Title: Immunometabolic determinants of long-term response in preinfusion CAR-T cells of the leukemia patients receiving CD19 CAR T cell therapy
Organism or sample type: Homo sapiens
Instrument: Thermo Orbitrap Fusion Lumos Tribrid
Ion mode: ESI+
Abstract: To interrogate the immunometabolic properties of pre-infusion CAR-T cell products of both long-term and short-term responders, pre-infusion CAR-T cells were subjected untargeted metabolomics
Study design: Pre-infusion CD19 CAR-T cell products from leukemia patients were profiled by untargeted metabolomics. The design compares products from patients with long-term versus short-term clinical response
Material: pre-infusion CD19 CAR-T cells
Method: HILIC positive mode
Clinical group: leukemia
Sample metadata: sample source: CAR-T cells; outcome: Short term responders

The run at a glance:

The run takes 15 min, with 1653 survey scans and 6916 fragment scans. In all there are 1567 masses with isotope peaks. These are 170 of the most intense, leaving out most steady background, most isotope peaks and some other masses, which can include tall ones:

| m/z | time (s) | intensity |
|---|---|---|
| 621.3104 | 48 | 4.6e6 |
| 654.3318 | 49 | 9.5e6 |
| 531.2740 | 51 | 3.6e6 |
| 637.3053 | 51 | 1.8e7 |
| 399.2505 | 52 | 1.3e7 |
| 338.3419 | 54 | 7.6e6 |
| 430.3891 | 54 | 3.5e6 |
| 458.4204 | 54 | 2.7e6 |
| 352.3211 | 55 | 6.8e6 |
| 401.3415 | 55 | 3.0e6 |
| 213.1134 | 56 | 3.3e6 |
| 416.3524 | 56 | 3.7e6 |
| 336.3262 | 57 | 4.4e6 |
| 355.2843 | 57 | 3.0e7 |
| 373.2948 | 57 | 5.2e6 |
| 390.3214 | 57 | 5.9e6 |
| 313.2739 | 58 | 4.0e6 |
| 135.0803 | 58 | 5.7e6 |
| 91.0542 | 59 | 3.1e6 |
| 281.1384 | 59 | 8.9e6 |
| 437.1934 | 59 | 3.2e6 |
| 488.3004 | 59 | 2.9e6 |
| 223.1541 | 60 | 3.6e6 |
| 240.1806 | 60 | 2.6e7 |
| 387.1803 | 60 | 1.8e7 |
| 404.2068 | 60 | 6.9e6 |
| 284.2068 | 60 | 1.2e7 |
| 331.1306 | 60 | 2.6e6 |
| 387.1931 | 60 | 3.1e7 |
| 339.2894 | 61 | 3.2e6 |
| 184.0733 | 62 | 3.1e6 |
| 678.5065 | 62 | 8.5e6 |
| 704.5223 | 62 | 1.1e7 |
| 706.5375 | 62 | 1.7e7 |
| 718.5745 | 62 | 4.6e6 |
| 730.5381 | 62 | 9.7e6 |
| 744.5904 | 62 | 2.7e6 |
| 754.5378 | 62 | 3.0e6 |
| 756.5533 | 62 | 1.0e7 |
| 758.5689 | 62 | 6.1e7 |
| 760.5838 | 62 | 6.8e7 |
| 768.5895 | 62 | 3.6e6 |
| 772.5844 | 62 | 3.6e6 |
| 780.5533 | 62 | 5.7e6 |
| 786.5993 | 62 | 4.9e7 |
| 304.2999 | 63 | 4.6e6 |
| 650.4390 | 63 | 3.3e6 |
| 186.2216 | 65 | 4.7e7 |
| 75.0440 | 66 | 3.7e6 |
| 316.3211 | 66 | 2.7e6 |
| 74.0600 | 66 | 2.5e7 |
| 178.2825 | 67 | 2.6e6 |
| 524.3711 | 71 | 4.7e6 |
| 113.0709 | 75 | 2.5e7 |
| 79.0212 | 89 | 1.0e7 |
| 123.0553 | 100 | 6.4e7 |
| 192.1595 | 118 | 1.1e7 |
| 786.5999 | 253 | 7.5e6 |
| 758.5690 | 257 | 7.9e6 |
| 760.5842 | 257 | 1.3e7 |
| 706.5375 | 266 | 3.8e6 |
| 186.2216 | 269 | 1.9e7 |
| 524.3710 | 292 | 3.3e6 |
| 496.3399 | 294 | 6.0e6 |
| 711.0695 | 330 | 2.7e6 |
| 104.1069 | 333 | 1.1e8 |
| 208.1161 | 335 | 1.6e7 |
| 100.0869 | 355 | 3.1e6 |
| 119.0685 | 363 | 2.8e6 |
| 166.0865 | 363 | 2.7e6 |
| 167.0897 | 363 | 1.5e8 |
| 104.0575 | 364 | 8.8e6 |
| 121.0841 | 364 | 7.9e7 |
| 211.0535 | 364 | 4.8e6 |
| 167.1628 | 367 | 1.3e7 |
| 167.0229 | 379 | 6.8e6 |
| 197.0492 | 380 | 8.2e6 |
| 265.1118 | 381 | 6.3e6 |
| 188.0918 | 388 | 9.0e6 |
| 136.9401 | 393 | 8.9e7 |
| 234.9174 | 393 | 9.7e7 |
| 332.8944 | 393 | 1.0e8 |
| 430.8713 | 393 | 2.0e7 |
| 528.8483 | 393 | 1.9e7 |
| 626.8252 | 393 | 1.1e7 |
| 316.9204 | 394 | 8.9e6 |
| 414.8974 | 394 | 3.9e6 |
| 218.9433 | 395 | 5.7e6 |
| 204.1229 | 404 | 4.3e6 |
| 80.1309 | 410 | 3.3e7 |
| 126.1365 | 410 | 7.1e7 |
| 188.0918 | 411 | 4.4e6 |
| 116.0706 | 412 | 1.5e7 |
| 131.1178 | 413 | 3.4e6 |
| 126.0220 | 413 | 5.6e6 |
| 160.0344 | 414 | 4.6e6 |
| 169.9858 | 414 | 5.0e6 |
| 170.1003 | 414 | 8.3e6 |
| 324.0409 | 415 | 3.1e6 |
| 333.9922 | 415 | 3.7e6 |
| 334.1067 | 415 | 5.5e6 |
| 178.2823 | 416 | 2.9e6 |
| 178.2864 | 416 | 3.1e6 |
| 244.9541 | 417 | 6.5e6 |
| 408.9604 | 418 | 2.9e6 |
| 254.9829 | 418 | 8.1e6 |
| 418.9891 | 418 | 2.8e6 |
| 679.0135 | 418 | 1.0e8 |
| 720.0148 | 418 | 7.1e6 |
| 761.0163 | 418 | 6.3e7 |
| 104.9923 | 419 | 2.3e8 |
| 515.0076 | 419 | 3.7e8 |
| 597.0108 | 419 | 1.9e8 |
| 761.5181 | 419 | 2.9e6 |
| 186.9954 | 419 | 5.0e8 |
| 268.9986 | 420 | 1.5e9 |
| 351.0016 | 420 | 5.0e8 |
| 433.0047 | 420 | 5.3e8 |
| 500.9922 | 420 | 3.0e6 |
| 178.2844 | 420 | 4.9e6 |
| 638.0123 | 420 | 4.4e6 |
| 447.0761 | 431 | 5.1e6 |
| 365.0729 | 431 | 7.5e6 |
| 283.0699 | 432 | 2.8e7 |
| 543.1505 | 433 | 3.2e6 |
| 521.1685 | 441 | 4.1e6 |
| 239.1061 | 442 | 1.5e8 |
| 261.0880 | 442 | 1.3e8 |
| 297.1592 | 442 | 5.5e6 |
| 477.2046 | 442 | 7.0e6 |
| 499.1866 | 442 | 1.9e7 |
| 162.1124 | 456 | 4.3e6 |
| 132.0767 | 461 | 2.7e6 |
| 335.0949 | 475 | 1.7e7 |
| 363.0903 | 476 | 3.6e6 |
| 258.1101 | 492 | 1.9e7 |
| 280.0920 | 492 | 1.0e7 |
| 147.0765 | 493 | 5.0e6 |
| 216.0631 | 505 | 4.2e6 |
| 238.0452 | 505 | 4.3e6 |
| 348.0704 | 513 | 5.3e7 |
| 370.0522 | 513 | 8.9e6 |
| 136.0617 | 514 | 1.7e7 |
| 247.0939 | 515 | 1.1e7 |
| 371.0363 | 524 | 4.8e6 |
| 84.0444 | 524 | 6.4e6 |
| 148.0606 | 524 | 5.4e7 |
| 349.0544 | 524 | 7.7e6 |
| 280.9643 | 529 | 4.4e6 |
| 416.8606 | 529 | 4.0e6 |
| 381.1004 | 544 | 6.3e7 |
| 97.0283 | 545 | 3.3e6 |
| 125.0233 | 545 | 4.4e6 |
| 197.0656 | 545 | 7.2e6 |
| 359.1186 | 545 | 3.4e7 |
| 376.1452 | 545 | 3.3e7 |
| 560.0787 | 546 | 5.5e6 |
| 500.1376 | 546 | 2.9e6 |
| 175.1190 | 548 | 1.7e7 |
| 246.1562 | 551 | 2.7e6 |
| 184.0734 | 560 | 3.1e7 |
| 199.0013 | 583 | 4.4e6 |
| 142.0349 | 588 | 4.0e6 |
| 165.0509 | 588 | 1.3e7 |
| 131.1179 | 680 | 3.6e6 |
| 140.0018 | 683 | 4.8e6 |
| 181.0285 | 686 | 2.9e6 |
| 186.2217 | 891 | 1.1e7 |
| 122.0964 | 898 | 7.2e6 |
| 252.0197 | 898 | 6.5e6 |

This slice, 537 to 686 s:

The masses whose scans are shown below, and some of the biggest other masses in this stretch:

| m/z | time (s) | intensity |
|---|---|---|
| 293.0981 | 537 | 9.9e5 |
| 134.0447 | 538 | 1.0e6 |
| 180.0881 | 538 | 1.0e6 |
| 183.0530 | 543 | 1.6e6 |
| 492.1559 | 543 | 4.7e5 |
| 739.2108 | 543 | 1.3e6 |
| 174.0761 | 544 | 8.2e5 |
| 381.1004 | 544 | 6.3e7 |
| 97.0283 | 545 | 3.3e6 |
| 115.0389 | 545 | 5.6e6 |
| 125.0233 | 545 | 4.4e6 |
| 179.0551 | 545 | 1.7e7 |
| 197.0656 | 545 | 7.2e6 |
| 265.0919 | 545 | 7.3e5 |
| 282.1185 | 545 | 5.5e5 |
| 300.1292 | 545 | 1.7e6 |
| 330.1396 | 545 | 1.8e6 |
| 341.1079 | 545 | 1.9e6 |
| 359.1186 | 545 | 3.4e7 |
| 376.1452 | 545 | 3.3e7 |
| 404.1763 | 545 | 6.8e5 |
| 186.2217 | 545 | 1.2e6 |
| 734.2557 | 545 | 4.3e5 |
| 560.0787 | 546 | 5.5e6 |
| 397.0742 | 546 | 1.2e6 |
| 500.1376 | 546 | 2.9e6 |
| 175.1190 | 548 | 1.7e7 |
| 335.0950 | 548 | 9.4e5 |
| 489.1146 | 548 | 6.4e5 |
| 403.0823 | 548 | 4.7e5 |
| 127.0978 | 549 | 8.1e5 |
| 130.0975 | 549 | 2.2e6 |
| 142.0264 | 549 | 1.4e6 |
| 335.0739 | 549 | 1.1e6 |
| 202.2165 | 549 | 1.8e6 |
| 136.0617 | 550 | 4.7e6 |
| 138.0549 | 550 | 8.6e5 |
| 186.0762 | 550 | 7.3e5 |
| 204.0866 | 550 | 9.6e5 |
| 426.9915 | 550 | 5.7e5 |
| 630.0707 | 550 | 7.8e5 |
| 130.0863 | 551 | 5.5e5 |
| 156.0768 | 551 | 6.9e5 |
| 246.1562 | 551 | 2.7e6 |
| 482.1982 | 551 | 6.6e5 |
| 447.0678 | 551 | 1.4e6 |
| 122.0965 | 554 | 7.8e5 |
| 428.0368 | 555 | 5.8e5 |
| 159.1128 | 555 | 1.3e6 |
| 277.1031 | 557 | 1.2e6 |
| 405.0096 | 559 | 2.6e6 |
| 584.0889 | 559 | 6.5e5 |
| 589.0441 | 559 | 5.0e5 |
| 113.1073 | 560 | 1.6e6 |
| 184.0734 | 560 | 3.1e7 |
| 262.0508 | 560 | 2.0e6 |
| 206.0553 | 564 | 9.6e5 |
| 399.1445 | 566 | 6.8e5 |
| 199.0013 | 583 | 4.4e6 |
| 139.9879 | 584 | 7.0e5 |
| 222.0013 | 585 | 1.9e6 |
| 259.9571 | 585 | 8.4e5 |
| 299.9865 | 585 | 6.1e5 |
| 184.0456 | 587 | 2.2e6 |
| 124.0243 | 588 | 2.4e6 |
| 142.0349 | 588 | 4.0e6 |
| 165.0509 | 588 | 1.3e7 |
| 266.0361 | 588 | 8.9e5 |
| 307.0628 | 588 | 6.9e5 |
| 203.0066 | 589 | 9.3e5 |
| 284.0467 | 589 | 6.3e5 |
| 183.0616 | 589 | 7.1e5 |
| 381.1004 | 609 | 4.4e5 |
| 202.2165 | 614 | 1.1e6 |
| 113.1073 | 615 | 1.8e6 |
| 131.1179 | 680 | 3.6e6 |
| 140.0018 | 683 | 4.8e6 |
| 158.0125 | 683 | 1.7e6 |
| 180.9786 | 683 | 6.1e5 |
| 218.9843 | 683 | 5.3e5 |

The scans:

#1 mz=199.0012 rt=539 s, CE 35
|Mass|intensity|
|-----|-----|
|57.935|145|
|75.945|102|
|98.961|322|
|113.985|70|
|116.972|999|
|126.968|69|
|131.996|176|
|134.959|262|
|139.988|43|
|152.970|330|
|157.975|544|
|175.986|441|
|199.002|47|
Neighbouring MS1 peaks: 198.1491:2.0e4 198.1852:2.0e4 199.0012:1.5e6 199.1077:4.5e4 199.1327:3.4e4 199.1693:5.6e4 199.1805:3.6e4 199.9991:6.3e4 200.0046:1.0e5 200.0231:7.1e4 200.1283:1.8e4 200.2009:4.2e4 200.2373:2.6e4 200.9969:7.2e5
Likely inorganic or metal-containing ion.

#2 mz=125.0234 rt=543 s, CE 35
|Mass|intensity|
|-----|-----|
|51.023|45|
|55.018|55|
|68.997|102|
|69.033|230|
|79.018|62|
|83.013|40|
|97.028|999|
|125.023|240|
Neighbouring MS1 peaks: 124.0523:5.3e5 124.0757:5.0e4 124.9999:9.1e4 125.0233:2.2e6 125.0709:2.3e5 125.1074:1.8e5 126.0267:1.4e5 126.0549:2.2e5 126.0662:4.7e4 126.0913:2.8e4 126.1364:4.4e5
The ion is C6H5O3+. May be an in-source fragment.
Fragment ions:
51.023: C4H3+ (loss of C2H2O3)
55.018: C3H3O+ (loss of C3H2O2)
68.997: C3HO2+ (loss of C3H4O)
69.033: C4H5O+ (loss of C2O2)
79.018: C5H3O+ (loss of CH2O2)
83.013: C4H3O2+ (loss of C2H2O)
97.028: C5H5O2+ (loss of CO)
125.023: C6H5O3+ precursor

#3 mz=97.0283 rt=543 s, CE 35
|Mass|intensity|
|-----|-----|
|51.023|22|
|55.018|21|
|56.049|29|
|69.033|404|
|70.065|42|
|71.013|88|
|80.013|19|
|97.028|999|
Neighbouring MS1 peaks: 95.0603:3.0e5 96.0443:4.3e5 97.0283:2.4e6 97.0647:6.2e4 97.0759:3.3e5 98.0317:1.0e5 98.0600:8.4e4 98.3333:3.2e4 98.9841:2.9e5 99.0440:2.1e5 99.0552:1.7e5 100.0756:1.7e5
Comes out with scan 2, whose fragments include this mass, so it may be a piece formed before the scan. From this scan alone: The ion is best explained as C5H5O2+.
Fragment ions:
51.023: C4H3+ (loss of CH2O2)
55.018: C3H3O+ (loss of C2H2O)
69.033: C4H5O+ (loss of CO)
71.013: C3H3O2+ (loss of C2H2)
97.028: C5H5O2+ precursor

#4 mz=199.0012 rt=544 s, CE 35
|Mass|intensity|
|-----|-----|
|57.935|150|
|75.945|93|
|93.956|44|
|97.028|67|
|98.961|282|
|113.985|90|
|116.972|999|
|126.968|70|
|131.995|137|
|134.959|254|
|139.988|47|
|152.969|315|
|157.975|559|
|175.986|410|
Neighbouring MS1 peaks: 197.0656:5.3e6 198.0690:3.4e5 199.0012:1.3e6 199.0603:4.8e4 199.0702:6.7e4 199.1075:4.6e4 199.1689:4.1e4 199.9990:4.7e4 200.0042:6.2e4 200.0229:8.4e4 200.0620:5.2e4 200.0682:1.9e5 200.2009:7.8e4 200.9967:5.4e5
Likely inorganic or metal-containing ion.

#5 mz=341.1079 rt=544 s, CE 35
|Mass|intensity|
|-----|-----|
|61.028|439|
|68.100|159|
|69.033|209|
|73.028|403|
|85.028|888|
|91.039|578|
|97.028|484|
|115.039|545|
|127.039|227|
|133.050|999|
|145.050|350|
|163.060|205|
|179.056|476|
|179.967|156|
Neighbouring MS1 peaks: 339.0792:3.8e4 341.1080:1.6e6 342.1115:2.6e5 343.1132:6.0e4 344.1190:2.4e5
The ion is C12H21O11+.
Fragment ions:
61.028: C2H5O2+
69.033: C4H5O+
73.028: C3H5O2+
85.028: C4H5O2+
91.039: C3H7O3+
97.028: C5H5O2+
115.039: C5H7O3+
127.039: C6H7O3+
133.050: C5H9O4+
145.050: C6H9O4+
163.060: C6H11O5+
179.056: C6H11O6+
Chance of each structure for C12H22O12 [M+H-H2O]+:
0.26 Lactobionic acid, O=C(O)C(O)C(O)C(OC1OC(CO)C(O)C(O)C1O)C(O)CO
0.05 melibionic acid, O=C(O)C(O)C(O)C(O)C(O)COC1OC(CO)C(O)C(O)C1O
0.69 not listed

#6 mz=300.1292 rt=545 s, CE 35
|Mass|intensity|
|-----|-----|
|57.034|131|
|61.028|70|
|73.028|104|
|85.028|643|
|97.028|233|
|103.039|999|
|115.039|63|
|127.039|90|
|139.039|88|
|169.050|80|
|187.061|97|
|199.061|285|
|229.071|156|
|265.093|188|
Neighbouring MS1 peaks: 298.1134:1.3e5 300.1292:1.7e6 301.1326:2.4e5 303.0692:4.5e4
C10H22NO9+; most likely C10H18O9 as [M+NH4]+. No structure assigned.
Fragment ions:
57.034: C3H5O+
61.028: C2H5O2+
73.028: C3H5O2+
85.028: C4H5O2+
97.028: C5H5O2+
103.039: C4H7O3+
115.039: C5H7O3+
127.039: C6H7O3+
139.039: C7H7O3+
169.050: C8H9O4+
187.061: C8H11O5+
199.061: C9H11O5+
229.071: C10H13O6+
265.093: C10H17O8+ (loss of H2O + NH3)
Chance of each structure for C10H18O9 [M+NH4]+:
0.08 O=CC(O)C(CO)OC1OC(CO)C(O)C(O)C1O (in silico)
0.07 OCC1OC(OC2C(O)COC2O)C(O)C(O)C1O
0.85 not listed

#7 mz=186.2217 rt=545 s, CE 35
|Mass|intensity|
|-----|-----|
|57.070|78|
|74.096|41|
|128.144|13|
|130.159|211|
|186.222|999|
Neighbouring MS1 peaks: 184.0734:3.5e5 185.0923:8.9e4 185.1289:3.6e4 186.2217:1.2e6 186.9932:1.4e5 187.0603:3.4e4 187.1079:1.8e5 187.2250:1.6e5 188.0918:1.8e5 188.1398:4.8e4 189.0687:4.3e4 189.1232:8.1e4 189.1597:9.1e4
The ion is C12H28N+.
Fragment ions:
57.070: C4H9+
74.096: C4H12N+
128.144: C8H18N+ (loss of C4H10)
130.159: C8H20N+ (loss of C4H8)
186.222: C12H28N+ precursor

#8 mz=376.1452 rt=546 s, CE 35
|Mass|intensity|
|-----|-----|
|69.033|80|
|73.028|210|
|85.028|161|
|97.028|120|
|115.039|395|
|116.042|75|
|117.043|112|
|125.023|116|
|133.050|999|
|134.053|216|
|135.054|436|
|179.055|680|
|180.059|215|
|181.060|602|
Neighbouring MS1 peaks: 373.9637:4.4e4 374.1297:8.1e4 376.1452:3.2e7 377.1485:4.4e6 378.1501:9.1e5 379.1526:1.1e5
Tentatively Lactobionic acid, O=C(O)C(O)C(O)C(OC1OC(CO)C(O)C(O)C1O)C(O)CO or a related isomer (C12H22O12, [M+NH4]+).
Fragment ions:
69.033: C4H5O+
73.028: C3H5O2+
85.028: C4H5O2+
97.028: C5H5O2+
115.039: C5H7O3+
125.023: C6H5O3+
133.050: C5H9O4+
179.055: C6H11O6+

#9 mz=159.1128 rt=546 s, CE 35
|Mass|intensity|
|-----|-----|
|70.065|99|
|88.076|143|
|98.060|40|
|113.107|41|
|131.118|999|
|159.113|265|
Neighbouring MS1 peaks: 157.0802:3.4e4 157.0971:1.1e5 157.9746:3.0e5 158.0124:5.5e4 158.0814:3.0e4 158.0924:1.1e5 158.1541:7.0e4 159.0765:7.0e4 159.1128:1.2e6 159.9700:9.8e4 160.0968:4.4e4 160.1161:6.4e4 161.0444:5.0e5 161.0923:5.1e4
[M+H]+ of C7H14N2O2, probably 4-(2-hydroxyethyl)piperazine-1-carbaldehyde, O=CN1CCN(CCO)CC1. Class: Diazinanes.
Fragment ions:
70.065: C4H8N+ (loss of C3H7NO2)
88.076: C4H10NO+ (loss of C3H5NO)
98.060: C5H8NO+ (loss of C2H7NO)
113.107: C6H13N2+ (loss of CH2O2)
131.118: C6H15N2O+ (loss of CO)
159.113: C7H15N2O2+ precursor
Chance of each structure for C7H14N2O2 [M+H]+:
0.74 4-(2-hydroxyethyl)piperazine-1-carbaldehyde, O=CN1CCN(CCO)CC1
0.03 1-(2-hydroxyethyl)-3-methylpiperazin-2-one, CC1NCCN(CCO)C1=O
0.23 not listed

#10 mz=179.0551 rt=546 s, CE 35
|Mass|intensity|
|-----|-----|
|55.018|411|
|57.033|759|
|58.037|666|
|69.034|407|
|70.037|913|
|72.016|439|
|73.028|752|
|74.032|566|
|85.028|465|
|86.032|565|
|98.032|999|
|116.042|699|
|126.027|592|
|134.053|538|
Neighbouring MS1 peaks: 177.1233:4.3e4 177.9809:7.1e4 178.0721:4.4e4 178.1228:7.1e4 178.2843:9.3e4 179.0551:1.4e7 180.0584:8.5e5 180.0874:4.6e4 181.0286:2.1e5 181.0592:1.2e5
Comes out with scan 8, which has this ion among its fragments, so it may be a piece formed before the scan. Going by this scan only: The ion is C6H11O6+. May be an in-source fragment. Much of the strong signal is not assigned to this ion.

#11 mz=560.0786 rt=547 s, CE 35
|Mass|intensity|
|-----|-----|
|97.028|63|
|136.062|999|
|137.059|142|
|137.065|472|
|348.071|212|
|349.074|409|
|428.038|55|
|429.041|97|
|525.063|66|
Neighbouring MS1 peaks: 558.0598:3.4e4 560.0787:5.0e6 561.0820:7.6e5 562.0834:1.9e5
Adenosine 5'-diphosphoribose, Nc1ncnc2c1ncn2C1OC(COP(=O)(O)OP(=O)(O)OCC(O)C(O)C(O)C=O)C(O)C1O or a close isomer (C15H23N5O14P2, [M+H]+).
Fragment ions:
97.028: C5H5O2+
136.062: C5H6N5+
Chance of each structure for C15H23N5O14P2 [M+H]+:
0.30 Adenosine 5'-diphosphoribose, Nc1ncnc2c1ncn2C1OC(COP(=O)(O)OP(=O)(O)OCC2OC(O)C(O)C2O)C(O)C1O
0.03 2'-(5-phosphoribosyl)-5'-AMP, Nc1ncnc2c1ncn2C1OC(COP(=O)(O)O)C(O)C1OC1OC(COP(=O)(O)O)C(O)C1O
0.03 Nc1ncnc2c1ncn2C1OC(COP(=O)(OCC(O)C(O)C(O)C=O)OP(=O)(O)O)C(O)C1O
0.64 not listed

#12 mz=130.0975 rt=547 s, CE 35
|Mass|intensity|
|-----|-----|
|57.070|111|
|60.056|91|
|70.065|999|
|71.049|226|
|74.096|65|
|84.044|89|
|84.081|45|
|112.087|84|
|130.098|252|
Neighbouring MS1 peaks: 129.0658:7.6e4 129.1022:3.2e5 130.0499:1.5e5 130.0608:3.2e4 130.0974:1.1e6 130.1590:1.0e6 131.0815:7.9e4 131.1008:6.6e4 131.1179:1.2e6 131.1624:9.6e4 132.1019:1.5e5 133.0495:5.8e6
The ion is C5H12N3O+. May be an in-source fragment.
Fragment ions:
57.070: C4H9+ (loss of CH3N3O)
70.065: C4H8N+ (loss of CH4N2O)
71.049: C4H7O+ (loss of CH5N3)
74.096: C4H12N+ (loss of CN2O)
84.044: C4H6NO+ (loss of CH6N2)
112.087: C5H10N3+ (loss of H2O)
130.098: C5H12N3O+ precursor

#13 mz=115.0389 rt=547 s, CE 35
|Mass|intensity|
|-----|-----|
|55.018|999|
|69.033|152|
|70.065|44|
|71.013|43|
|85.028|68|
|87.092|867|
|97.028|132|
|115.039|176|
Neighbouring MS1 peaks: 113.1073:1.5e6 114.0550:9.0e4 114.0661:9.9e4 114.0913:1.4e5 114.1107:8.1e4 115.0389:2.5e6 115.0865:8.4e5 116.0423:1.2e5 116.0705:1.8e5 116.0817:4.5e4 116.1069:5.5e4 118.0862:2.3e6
Elutes with scan 8, which has this ion among its fragments, so it may be a piece broken off in the ion source. Without that clue: The ion is C5H7O3+. May be an in-source fragment.
Fragment ions:
55.018: C3H3O+ (loss of C2H4O2)
69.033: C4H5O+ (loss of CH2O2)
71.013: C3H3O2+ (loss of C2H4O)
85.028: C4H5O2+ (loss of CH2O)
97.028: C5H5O2+ (loss of H2O)
115.039: C5H7O3+ precursor

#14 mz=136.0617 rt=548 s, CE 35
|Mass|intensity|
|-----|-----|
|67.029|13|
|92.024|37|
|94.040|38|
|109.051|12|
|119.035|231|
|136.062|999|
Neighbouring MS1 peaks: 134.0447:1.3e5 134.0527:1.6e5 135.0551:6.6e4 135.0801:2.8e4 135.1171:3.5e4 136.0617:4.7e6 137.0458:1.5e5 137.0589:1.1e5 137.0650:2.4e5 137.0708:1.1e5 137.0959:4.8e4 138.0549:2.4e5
C5H5N5, seen as [M+H]+. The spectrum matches Adenine, c1nc2c(N)ncnc2[nH]1 (MSI level 2).
Fragment ions:
67.029: C3H3N2+ (loss of C2H3N3)
92.024: C4H2N3+ (loss of CH4N2)
94.040: C4H4N3+ (loss of CH2N2)
109.051: C4H5N4+ (loss of HCN)
119.035: C5H3N4+ (loss of NH3)
136.062: C5H6N5+ precursor

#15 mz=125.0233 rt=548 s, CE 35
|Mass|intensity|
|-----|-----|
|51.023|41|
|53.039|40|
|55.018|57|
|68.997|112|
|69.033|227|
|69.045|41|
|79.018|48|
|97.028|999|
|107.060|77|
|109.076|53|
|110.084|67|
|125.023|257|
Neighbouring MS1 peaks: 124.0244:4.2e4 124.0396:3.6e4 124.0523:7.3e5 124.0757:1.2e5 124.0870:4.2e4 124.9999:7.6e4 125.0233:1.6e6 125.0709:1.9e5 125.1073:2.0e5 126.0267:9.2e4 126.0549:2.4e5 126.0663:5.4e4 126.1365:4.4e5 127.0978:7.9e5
Comes out with scan 8, which has this ion among its fragments, so it may be a piece broken off in the ion source. From this scan alone: The ion is C6H5O3+. May be an in-source fragment.
Fragment ions:
51.023: C4H3+ (loss of C2H2O3)
53.039: C4H5+ (loss of C2O3)
55.018: C3H3O+ (loss of C3H2O2)
68.997: C3HO2+ (loss of C3H4O)
69.033: C4H5O+ (loss of C2O2)
79.018: C5H3O+ (loss of CH2O2)
97.028: C5H5O2+ (loss of CO)
125.023: C6H5O3+ precursor

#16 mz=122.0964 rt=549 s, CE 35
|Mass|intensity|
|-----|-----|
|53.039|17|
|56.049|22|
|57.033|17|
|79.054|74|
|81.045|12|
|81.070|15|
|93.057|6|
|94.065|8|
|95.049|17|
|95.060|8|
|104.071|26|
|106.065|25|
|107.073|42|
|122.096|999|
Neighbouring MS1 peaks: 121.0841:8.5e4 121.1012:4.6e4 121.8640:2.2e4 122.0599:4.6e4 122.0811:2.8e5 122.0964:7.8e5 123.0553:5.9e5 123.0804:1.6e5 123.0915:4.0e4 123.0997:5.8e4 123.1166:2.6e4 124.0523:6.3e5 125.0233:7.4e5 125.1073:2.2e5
C8H12N+; most likely C8H11N as [M+H]+. No structure assigned. Class: Pyridines and derivatives.
Fragment ions:
53.039: C4H5+ (loss of C4H7N)
56.049: C3H6N+ (loss of C5H6)
79.054: C6H7+ (loss of C2H5N)
81.070: C6H9+ (loss of C2H3N)
94.065: C6H8N+ (loss of C2H4)
106.065: C7H8N+ (loss of CH4)
107.073: C7H9N+•
122.096: C8H12N+ precursor
Chance of each structure for C8H11N [M+H]+:
0.41 2,4,6-Trimethylpyridine, Cc1cc(C)nc(C)c1
0.06 2,3,6-trimethylpyridine, Cc1ccc(C)c(C)n1
0.53 not listed

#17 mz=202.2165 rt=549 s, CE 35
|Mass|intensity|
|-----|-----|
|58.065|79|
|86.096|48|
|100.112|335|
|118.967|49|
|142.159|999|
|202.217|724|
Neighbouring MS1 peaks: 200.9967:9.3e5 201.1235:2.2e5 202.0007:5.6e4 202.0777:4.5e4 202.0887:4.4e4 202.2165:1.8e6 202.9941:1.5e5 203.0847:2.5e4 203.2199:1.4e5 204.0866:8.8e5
C12H28NO+; most likely C12H27NO as [M+H]+. No structure assigned. Class: Organonitrogen compounds.
Fragment ions:
58.065: C3H8N+
86.096: C5H12N+
100.112: C6H14N+
142.159: C9H20N+ (loss of C3H8O)
202.217: C12H28NO+ precursor
Chance of each structure for C12H27NO [M+H]+:
0.15 4-(dibutylamino)butan-2-ol, CCCCN(CCCC)CCC(C)O (in silico)
0.85 not listed

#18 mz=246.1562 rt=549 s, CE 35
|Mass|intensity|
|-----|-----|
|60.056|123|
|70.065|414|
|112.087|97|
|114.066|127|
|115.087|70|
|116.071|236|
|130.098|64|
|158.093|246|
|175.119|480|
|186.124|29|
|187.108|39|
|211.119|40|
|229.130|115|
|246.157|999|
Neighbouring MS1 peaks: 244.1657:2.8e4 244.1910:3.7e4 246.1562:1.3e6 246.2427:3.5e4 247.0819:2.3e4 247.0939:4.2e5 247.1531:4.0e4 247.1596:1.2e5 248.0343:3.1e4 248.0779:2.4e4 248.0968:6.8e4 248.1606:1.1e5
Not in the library, but it fragments like C4:0 N-Acyl Arginine (CCCC(=O)NC(CCCN=C(N)N)C(=O)O) offset by +0.9952 = +N -CH. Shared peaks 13, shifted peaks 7. Ion C9H20N5O3+, neutral C9H19N5O3. The formula is firmer than the structure.
Fragment ions:
70.065: C4H8N+
112.087: C5H10N3+
114.066: C4H8N3O+
115.087: C5H11N2O+
116.071: C5H10NO2+
130.098: C5H12N3O+
158.093: C6H12N3O2+ (loss of C3H8N2O)
175.119: C6H15N4O2+ (loss of C3H5NO)
186.124: C8H16N3O2+ (loss of CH4N2O)
187.108: C8H15N2O3+ (loss of CH5N3)
211.119: C9H15N4O2+ (loss of H2O + NH3)
229.130: C9H17N4O3+ (loss of NH3)
246.157: C9H20N5O3+ precursor

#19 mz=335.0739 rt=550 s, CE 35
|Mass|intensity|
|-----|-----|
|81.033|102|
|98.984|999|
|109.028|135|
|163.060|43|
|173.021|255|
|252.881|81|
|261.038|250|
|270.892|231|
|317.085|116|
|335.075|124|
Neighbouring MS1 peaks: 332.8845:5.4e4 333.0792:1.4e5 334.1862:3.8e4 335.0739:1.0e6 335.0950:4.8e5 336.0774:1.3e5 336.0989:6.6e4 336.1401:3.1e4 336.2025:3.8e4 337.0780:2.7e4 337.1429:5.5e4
C9H20O11P+; most likely C9H19O11P as [M+H]+. No structure assigned. Class: Glycerophospholipids.
Fragment ions:
81.033: C5H5O+
98.984: H4O4P+
109.028: C6H5O2+
163.060: C6H11O5+
173.021: C3H10O6P+
261.038: C6H14O9P+ (loss of C3H6O2)
335.075: C9H20O11P+ precursor
Chance of each structure for C9H19O11P [M+H]+:
0.39 Glycerylphosphoinositol, O=P(O)(OCC(O)CO)OC1C(O)C(O)C(O)C(O)C1O
0.04 O=P(O)(OCC(O)CO)OC1OC(CO)C(O)C(O)C1O
0.03 O=P(O)(OC(CO)CO)OC1C(O)C(O)C(O)C(O)C1O (in silico)
0.54 not listed

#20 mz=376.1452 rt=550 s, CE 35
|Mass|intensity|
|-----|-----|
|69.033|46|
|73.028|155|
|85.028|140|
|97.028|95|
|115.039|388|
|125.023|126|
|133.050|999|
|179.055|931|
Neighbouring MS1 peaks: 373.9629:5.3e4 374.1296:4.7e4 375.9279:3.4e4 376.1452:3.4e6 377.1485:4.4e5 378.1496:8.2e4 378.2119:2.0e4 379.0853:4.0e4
[M+NH4]+, C12H22O12, O=C(O)C(O)C(O)C(OC1OC(CO)C(O)C(O)C1O)C(O)CO, Lactobionic acid [level 2] Stereochemistry is not determined.
Fragment ions:
69.033: C4H5O+
73.028: C3H5O2+
85.028: C4H5O2+
97.028: C5H5O2+
115.039: C5H7O3+
125.023: C6H5O3+
133.050: C5H9O4+
179.055: C6H11O6+

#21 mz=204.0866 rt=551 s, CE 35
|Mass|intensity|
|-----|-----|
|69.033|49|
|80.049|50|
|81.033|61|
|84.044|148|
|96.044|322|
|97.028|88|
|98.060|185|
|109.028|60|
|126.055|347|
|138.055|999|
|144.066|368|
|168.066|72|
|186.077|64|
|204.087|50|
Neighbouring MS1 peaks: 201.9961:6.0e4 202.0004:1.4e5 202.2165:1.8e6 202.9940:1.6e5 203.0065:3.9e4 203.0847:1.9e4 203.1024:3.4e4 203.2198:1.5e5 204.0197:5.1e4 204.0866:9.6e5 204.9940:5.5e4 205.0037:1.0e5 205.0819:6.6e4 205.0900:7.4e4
The ion is C8H14NO5+. Class: Organooxygen compounds.
Fragment ions:
69.033: C4H5O+
80.049: C5H6N+
81.033: C5H5O+
84.044: C4H6NO+
96.044: C5H6NO+
97.028: C5H5O2+
98.060: C5H8NO+
109.028: C6H5O2+
126.055: C6H8NO2+ (loss of C2H6O3)
138.055: C7H8NO2+
144.066: C6H10NO3+ (loss of C2H4O2)
168.066: C8H10NO3+ (loss of 2 H2O)
186.077: C8H12NO4+ (loss of H2O)
204.087: C8H14NO5+ precursor

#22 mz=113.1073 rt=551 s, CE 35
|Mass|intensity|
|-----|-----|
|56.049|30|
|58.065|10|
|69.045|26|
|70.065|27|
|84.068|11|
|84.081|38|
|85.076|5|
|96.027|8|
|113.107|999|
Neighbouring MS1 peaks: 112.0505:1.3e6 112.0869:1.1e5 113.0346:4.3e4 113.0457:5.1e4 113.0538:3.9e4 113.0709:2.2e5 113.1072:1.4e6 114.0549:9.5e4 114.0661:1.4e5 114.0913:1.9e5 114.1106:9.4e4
Level 2: 1,4-Diazabicyclo[2.2.2]octane | C6H12N2 | [M+H]+ | C1CN2CCN1CC2.
Fragment ions:
56.049: C3H6N+ (loss of C3H7N)
58.065: C3H8N+ (loss of C3H5N)
70.065: C4H8N+ (loss of C2H5N)
84.081: C5H10N+ (loss of CH3N)
113.107: C6H13N2+ precursor

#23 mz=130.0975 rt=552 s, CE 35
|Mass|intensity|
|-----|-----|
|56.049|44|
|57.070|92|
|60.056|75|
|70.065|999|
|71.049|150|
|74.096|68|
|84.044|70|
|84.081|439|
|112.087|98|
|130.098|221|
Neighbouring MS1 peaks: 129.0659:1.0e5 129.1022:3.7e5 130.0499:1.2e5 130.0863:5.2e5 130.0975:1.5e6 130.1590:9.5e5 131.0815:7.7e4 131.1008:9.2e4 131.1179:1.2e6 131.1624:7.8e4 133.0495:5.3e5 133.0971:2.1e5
The ion is C5H12N3O+. May be an in-source fragment.
Fragment ions:
56.049: C3H6N+ (loss of C2H6N2O)
57.070: C4H9+ (loss of CH3N3O)
70.065: C4H8N+ (loss of CH4N2O)
71.049: C4H7O+ (loss of CH5N3)
74.096: C4H12N+ (loss of CN2O)
84.044: C4H6NO+ (loss of CH6N2)
112.087: C5H10N3+ (loss of H2O)
130.098: C5H12N3O+ precursor

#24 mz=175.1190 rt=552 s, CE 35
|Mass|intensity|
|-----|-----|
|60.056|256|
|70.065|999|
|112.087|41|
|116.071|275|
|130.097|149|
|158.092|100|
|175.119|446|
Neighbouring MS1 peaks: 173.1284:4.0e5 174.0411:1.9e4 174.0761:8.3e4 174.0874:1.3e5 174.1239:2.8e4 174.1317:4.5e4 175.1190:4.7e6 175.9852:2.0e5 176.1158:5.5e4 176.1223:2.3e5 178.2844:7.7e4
Putatively Arginine (C6H14N4O2, [M+H]+): N=C(N)NCCCC(N)C(=O)O. (Organic acids and derivatives > Carboxylic acids and derivatives).
Fragment ions:
70.065: C4H8N+
112.087: C5H10N3+ (loss of CH5NO2)
116.071: C5H10NO2+ from *CCCC(N)C(=O)O
130.097: C5H12N3O+ (loss of CH3NO)
158.092: C6H12N3O2+ (loss of NH3)
175.119: C6H15N4O2+ precursor

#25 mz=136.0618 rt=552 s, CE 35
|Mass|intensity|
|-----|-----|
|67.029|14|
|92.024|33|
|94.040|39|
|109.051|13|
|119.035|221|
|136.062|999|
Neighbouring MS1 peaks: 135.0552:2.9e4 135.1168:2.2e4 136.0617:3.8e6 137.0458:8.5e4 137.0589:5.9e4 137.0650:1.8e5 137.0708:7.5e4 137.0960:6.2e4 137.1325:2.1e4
Putatively Adenine (C5H5N5, [M+H]+): Nc1ncnc2[nH]cnc12.
Fragment ions:
67.029: C3H3N2+ (loss of C2H3N3)
92.024: C4H2N3+ (loss of CH4N2)
94.040: C4H4N3+ (loss of CH2N2)
109.051: C4H5N4+ (loss of HCN)
119.035: C5H3N4+ (loss of NH3)
136.062: C5H6N5+ precursor

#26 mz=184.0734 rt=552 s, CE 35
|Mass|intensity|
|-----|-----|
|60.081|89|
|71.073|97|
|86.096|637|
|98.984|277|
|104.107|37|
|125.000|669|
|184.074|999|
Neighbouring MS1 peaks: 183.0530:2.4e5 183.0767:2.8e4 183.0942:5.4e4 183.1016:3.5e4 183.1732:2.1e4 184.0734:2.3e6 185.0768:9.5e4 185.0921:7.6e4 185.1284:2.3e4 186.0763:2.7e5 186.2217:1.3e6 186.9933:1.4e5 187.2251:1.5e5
The ion is C5H15NO4P+.
Fragment ions:
60.081: C3H10N+
86.096: C5H12N+ (loss of H3PO4)
98.984: H4O4P+ (loss of C5H11N)
104.107: C5H14NO+ (loss of HPO3)
125.000: C2H6O4P+ (loss of C3H9N)
184.074: C5H15NO4P+ precursor

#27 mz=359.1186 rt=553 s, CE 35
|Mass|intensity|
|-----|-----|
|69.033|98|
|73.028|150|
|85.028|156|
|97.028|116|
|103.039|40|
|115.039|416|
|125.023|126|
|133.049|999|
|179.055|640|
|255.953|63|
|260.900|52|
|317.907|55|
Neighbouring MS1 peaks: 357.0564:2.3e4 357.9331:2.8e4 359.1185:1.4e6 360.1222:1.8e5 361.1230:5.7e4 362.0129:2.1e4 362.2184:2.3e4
Appears at about the same time as scan 20, and the two masses fit one molecule, C12H22O12, as [M+NH4]+ there and [M+H]+ here. Lactobionic acid, C12H22O12, [M+H]+, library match (level 2). SMILES C1(OC(C(O)CO)C(O)C(O)C(=O)O)OC(CO)C(O)C(O)C1O Regioisomers cannot be ruled out by MS2.
Fragment ions:
69.033: C4H5O+
73.028: C3H5O2+
85.028: C4H5O2+
97.028: C5H5O2+
103.039: C4H7O3+
115.039: C5H7O3+
125.023: C6H5O3+
133.049: C5H9O4+
179.055: C6H11O6+

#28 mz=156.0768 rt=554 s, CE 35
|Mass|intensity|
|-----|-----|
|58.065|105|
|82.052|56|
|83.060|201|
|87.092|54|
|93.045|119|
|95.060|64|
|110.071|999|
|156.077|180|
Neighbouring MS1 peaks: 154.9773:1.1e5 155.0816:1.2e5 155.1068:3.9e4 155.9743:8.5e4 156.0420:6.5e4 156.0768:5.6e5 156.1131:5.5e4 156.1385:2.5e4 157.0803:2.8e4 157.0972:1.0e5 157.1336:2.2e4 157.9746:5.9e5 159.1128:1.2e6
[M+H]+ of histidine (C6H9N3O2); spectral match. NC(Cc1cnc[nH]1)C(=O)O. (Organic acids and derivatives > Carboxylic acids and derivatives).
Fragment ions:
83.060: C4H7N2+ from *Cc1cnc[nH]1
93.045: C5H5N2+ (loss of CH5NO2)
95.060: C5H7N2+ (loss of CH3NO2)
110.071: C5H8N3+ histidine immonium
156.077: C6H10N3O2+ precursor

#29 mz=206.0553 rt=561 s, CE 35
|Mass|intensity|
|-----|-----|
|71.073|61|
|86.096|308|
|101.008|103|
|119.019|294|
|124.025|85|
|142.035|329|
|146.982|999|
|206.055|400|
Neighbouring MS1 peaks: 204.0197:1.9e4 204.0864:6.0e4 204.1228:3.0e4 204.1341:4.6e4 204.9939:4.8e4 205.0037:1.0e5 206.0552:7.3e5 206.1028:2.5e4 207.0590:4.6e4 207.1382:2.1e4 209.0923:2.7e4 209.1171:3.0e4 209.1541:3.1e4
[M+Na]+ of C5H14NO4P, probably Phosphocholine, C[N+](C)(C)CCOP(=O)([O-])O. Class: Organic phosphoric acids and derivatives.
Fragment ions:
86.096: C5H12N+
146.982: C2H5NaO4P+ (loss of C3H9N)
206.055: C5H14NNaO4P+ precursor
Chance of each structure for C5H14NO4P [M+Na]+:
0.82 Phosphocholine, C[N+](C)(C)CCOP(=O)([O-])O
0.18 not listed

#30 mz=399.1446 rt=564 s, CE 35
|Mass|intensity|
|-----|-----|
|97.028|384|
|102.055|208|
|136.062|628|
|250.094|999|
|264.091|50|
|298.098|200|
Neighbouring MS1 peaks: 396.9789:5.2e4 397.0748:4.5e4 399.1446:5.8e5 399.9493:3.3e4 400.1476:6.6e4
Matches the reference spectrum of S-adenosyl-L-methionine. Formula C15H22N6O5S, ion [M+H]+, structure [S+](C)(CCC(N)C(=O)[O-])CC1OC(n2cnc3c(N)ncnc32)C(O)C1O. Class: Nucleosides, nucleotides, and analogues / 5-deoxyribonucleosides.
Fragment ions:
97.028: C5H5O2+
102.055: C4H8NO2+
136.062: C5H6N5+ protonated adenine
250.094: C10H12N5O3+ from *CC1OC(n2cnc3c(N)ncnc32)C(O)C1O
298.098: C11H16N5O3S+

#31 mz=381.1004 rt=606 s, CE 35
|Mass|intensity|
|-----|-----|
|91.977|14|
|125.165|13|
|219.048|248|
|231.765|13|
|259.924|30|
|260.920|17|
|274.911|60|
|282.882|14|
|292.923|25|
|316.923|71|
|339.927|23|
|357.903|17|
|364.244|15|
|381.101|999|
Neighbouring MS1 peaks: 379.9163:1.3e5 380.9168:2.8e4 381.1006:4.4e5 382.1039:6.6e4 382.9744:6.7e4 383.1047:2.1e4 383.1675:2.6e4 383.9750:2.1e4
Lactobionic acid, O=C(O)C(O)C(O)C(OC1OC(CO)C(O)C(O)C1O)C(O)CO or a close isomer (C12H22O12, [M+Na]+).
Fragment ions:
219.048: C6H12NaO7+
381.101: C12H22NaO12+ precursor
Chance of each structure for C12H22O12 [M+Na]+:
0.48 Lactobionic acid, O=C(O)C(O)C(O)C(OC1OC(CO)C(O)C(O)C1O)C(O)CO
0.05 melibionic acid, O=C(O)C(O)C(O)C(O)C(O)COC1OC(CO)C(O)C(O)C1O
0.47 not listed

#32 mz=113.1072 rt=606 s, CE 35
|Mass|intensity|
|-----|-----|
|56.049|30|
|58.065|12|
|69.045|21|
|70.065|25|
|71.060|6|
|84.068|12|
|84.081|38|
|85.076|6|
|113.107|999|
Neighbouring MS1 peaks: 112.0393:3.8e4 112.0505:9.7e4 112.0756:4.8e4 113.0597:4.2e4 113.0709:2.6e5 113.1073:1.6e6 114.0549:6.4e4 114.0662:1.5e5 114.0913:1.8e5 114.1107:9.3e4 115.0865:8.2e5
[M+H]+ of 1,4-Diazabicyclo[2.2.2]octane (C6H12N2); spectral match. C1CN2CCN1CC2. Compound class: Organoheterocyclic compounds > Diazinanes.
Fragment ions:
56.049: C3H6N+ (loss of C3H7N)
58.065: C3H8N+ (loss of C3H5N)
70.065: C4H8N+ (loss of C2H5N)
84.081: C5H10N+ (loss of CH3N)
113.107: C6H13N2+ precursor

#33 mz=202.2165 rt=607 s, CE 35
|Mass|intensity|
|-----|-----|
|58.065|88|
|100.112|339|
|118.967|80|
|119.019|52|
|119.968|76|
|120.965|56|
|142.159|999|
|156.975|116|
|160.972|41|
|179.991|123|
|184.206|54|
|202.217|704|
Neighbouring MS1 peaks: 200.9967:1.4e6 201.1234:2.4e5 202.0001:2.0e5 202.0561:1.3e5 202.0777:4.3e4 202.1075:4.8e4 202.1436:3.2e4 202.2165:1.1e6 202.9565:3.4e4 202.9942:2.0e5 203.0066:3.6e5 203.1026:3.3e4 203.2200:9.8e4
C12H28NO+; most likely C12H27NO as [M+H]+. No structure assigned. Class: Organonitrogen compounds.
Fragment ions:
58.065: C3H8N+
100.112: C6H14N+
142.159: C9H20N+ (loss of C3H8O)
184.206: C12H26N+ (loss of H2O)
202.217: C12H28NO+ precursor
Chance of each structure for C12H27NO [M+H]+:
0.15 4-(dibutylamino)butan-2-ol, CCCCN(CCCC)CCC(C)O (in silico)
0.85 not listed

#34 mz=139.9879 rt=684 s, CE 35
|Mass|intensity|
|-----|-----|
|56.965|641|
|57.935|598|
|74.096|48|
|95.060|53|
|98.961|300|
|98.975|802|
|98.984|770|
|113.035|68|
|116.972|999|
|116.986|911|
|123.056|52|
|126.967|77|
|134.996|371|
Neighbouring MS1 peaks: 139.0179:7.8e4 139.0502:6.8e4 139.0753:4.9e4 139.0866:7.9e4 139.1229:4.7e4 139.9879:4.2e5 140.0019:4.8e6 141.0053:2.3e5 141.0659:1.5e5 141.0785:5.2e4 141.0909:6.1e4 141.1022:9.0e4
Likely inorganic or metal-containing ion. The spectrum may be mixed.

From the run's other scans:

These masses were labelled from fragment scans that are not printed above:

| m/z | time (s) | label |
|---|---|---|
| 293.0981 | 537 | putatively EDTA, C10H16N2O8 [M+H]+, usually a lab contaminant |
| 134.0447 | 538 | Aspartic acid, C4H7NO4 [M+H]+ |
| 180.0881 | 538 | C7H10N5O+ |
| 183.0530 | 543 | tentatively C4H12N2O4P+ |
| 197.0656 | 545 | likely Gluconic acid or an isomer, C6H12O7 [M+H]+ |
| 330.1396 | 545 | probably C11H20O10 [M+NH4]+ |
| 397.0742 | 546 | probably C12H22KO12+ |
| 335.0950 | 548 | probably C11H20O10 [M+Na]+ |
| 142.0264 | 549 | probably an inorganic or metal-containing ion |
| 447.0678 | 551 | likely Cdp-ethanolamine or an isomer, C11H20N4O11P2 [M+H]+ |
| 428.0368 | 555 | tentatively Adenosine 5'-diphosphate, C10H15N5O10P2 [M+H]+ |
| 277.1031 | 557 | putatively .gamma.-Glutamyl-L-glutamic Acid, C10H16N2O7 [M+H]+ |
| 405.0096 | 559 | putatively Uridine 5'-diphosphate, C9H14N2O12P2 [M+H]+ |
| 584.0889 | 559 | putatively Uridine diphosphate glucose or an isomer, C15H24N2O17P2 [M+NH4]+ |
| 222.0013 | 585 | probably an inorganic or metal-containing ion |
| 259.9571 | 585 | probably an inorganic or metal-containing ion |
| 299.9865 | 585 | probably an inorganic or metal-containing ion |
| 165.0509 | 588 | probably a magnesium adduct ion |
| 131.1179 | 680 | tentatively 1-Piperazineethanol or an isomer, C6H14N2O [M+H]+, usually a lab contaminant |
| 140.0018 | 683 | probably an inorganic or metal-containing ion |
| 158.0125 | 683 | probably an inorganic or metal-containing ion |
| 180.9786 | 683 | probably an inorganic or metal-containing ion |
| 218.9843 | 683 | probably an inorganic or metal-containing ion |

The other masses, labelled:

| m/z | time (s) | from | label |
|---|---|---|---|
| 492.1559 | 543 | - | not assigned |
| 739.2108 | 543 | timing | probably [2M+Na]+ of the molecule that gives 359.1186 (putatively Lactobionic acid or an isomer) |
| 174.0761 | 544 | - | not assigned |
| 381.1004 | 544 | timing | probably [M+Na]+ of the molecule that gives 359.1186 (putatively Lactobionic acid or an isomer) |
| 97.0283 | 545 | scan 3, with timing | C5H5O2+, probably an in-source fragment of the molecule that gives 359.1186 (putatively Lactobionic acid or an isomer) |
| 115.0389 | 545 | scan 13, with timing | C5H7O3+, probably an in-source fragment of the molecule that gives 359.1186 (putatively Lactobionic acid or an isomer) |
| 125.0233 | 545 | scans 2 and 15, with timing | C6H5O3+, probably an in-source fragment of the molecule that gives 359.1186 (putatively Lactobionic acid or an isomer) |
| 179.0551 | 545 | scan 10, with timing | C6H11O6+, probably an in-source fragment of the molecule that gives 359.1186 (putatively Lactobionic acid or an isomer) |
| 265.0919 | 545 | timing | probably [M+H-H2O]+ of the molecule that gives 300.1292 (C10H18O9) |
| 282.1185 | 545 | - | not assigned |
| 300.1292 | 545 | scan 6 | probably C10H18O9 [M+NH4]+ |
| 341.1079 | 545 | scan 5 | C12H21O11+ |
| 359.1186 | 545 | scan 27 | putatively Lactobionic acid or an isomer, C12H22O12 [M+H]+ |
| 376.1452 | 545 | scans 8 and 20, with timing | probably [M+NH4]+ of the molecule that gives 359.1186 (putatively Lactobionic acid or an isomer) |
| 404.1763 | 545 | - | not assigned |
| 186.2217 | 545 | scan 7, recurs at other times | C12H28N+ (perhaps background, or a peak's tail) |
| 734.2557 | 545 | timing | probably [2M+NH4]+ of the molecule that gives 359.1186 (putatively Lactobionic acid or an isomer) |
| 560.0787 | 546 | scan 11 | Adenosine 5'-diphosphoribose or an isomer, C15H23N5O14P2 [M+H]+ |
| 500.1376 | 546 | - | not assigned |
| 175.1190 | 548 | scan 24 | putatively Arginine, C6H14N4O2 [M+H]+ |
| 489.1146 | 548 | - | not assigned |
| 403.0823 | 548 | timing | probably [M+2Na-H]+ of the molecule that gives 397.0742 (C12H22O12) |
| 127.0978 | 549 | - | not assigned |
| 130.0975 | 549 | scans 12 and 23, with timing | C5H12N3O+, probably an in-source fragment of the molecule that gives 175.1190 (putatively Arginine) |
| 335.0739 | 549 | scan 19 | probably C9H19O11P [M+H]+ |
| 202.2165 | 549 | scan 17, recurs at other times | probably C12H27NO [M+H]+ (perhaps background, or a peak's tail) |
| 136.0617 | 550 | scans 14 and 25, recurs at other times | putatively Adenine, C5H5N5 [M+H]+ (perhaps background, or a peak's tail) |
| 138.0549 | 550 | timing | probably an in-source fragment of the molecule that gives 204.0866 (C8H14NO5+) |
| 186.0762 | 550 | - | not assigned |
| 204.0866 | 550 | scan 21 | C8H14NO5+ |
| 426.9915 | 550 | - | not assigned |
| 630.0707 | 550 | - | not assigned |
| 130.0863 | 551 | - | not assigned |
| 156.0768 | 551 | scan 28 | putatively histidine, C6H9N3O2 [M+H]+ |
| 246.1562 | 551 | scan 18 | C9H20N5O3+ |
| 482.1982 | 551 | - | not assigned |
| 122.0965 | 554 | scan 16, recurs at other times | probably C8H11N [M+H]+ (perhaps background, or a peak's tail) |
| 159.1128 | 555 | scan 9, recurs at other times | likely 4-(2-hydroxyethyl)piperazine-1-carbaldehyde, C7H14N2O2 [M+H]+, usually a lab contaminant (perhaps background, or a peak's tail) |
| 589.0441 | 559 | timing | probably [M+Na]+ of the molecule that gives 584.0889 (putatively Uridine diphosphate glucose or an isomer) |
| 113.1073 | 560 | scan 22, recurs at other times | putatively 1,4-Diazabicyclo[2.2.2]octane, C6H12N2 [M+H]+, usually a lab contaminant (perhaps background, or a peak's tail) |
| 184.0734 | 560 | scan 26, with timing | probably [M+H]+ of the molecule that gives 206.0553 (likely Phosphocholine) |
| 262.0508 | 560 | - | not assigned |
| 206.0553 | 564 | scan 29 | likely Phosphocholine, C5H14NO4P [M+Na]+ |
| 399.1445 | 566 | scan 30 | putatively S-adenosyl-L-methionine, C15H22N6O5S [M+H]+ |
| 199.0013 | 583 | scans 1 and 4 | probably an inorganic or metal-containing ion |
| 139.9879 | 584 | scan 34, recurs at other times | probably an inorganic or metal-containing ion (perhaps background, or a peak's tail) |
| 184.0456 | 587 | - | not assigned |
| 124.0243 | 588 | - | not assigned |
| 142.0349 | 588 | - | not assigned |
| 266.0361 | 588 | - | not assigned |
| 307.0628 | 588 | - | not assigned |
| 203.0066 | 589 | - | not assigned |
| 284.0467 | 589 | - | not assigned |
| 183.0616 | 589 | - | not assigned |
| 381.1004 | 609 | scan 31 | Lactobionic acid or an isomer, C12H22O12 [M+Na]+ |
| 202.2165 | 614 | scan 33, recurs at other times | probably C12H27NO [M+H]+ (perhaps background, or a peak's tail) |
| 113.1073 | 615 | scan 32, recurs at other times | putatively 1,4-Diazabicyclo[2.2.2]octane, C6H12N2 [M+H]+, usually a lab contaminant (perhaps background, or a peak's tail) |

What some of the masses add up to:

- At 545 s, 9 masses probably come from one molecule, putatively Lactobionic acid or an isomer (C12H22O12): 359.1186 [M+H]+, 381.1004 [M+Na]+, 376.1452 [M+NH4]+, 739.2108 [2M+Na]+, 734.2557 [2M+NH4]+, 97.0283 fragment, 115.0389 fragment, 125.0233 fragment and 179.0551 fragment.
- At 545 s, 2 masses probably come from one molecule, C10H18O9: 300.1292 [M+NH4]+ and 265.0919 [M+H-H2O]+.
- At 546 s, 2 masses probably come from one molecule, C12H22O12: 397.0742 [M+K]+ and 403.0823 [M+2Na-H]+.
- At 548 s, 2 masses probably come from one molecule, putatively Arginine (C6H14N4O2): 175.1190 [M+H]+ and 130.0975 fragment.
- At 559 s, 2 masses probably come from one molecule, putatively Uridine diphosphate glucose or an isomer (C15H24N2O17P2): 584.0889 [M+NH4]+ and 589.0441 [M+Na]+.
- At 564 s, 2 masses probably come from one molecule, likely Phosphocholine (C5H14NO4P): 206.0553 [M+Na]+ and 184.0734 [M+H]+.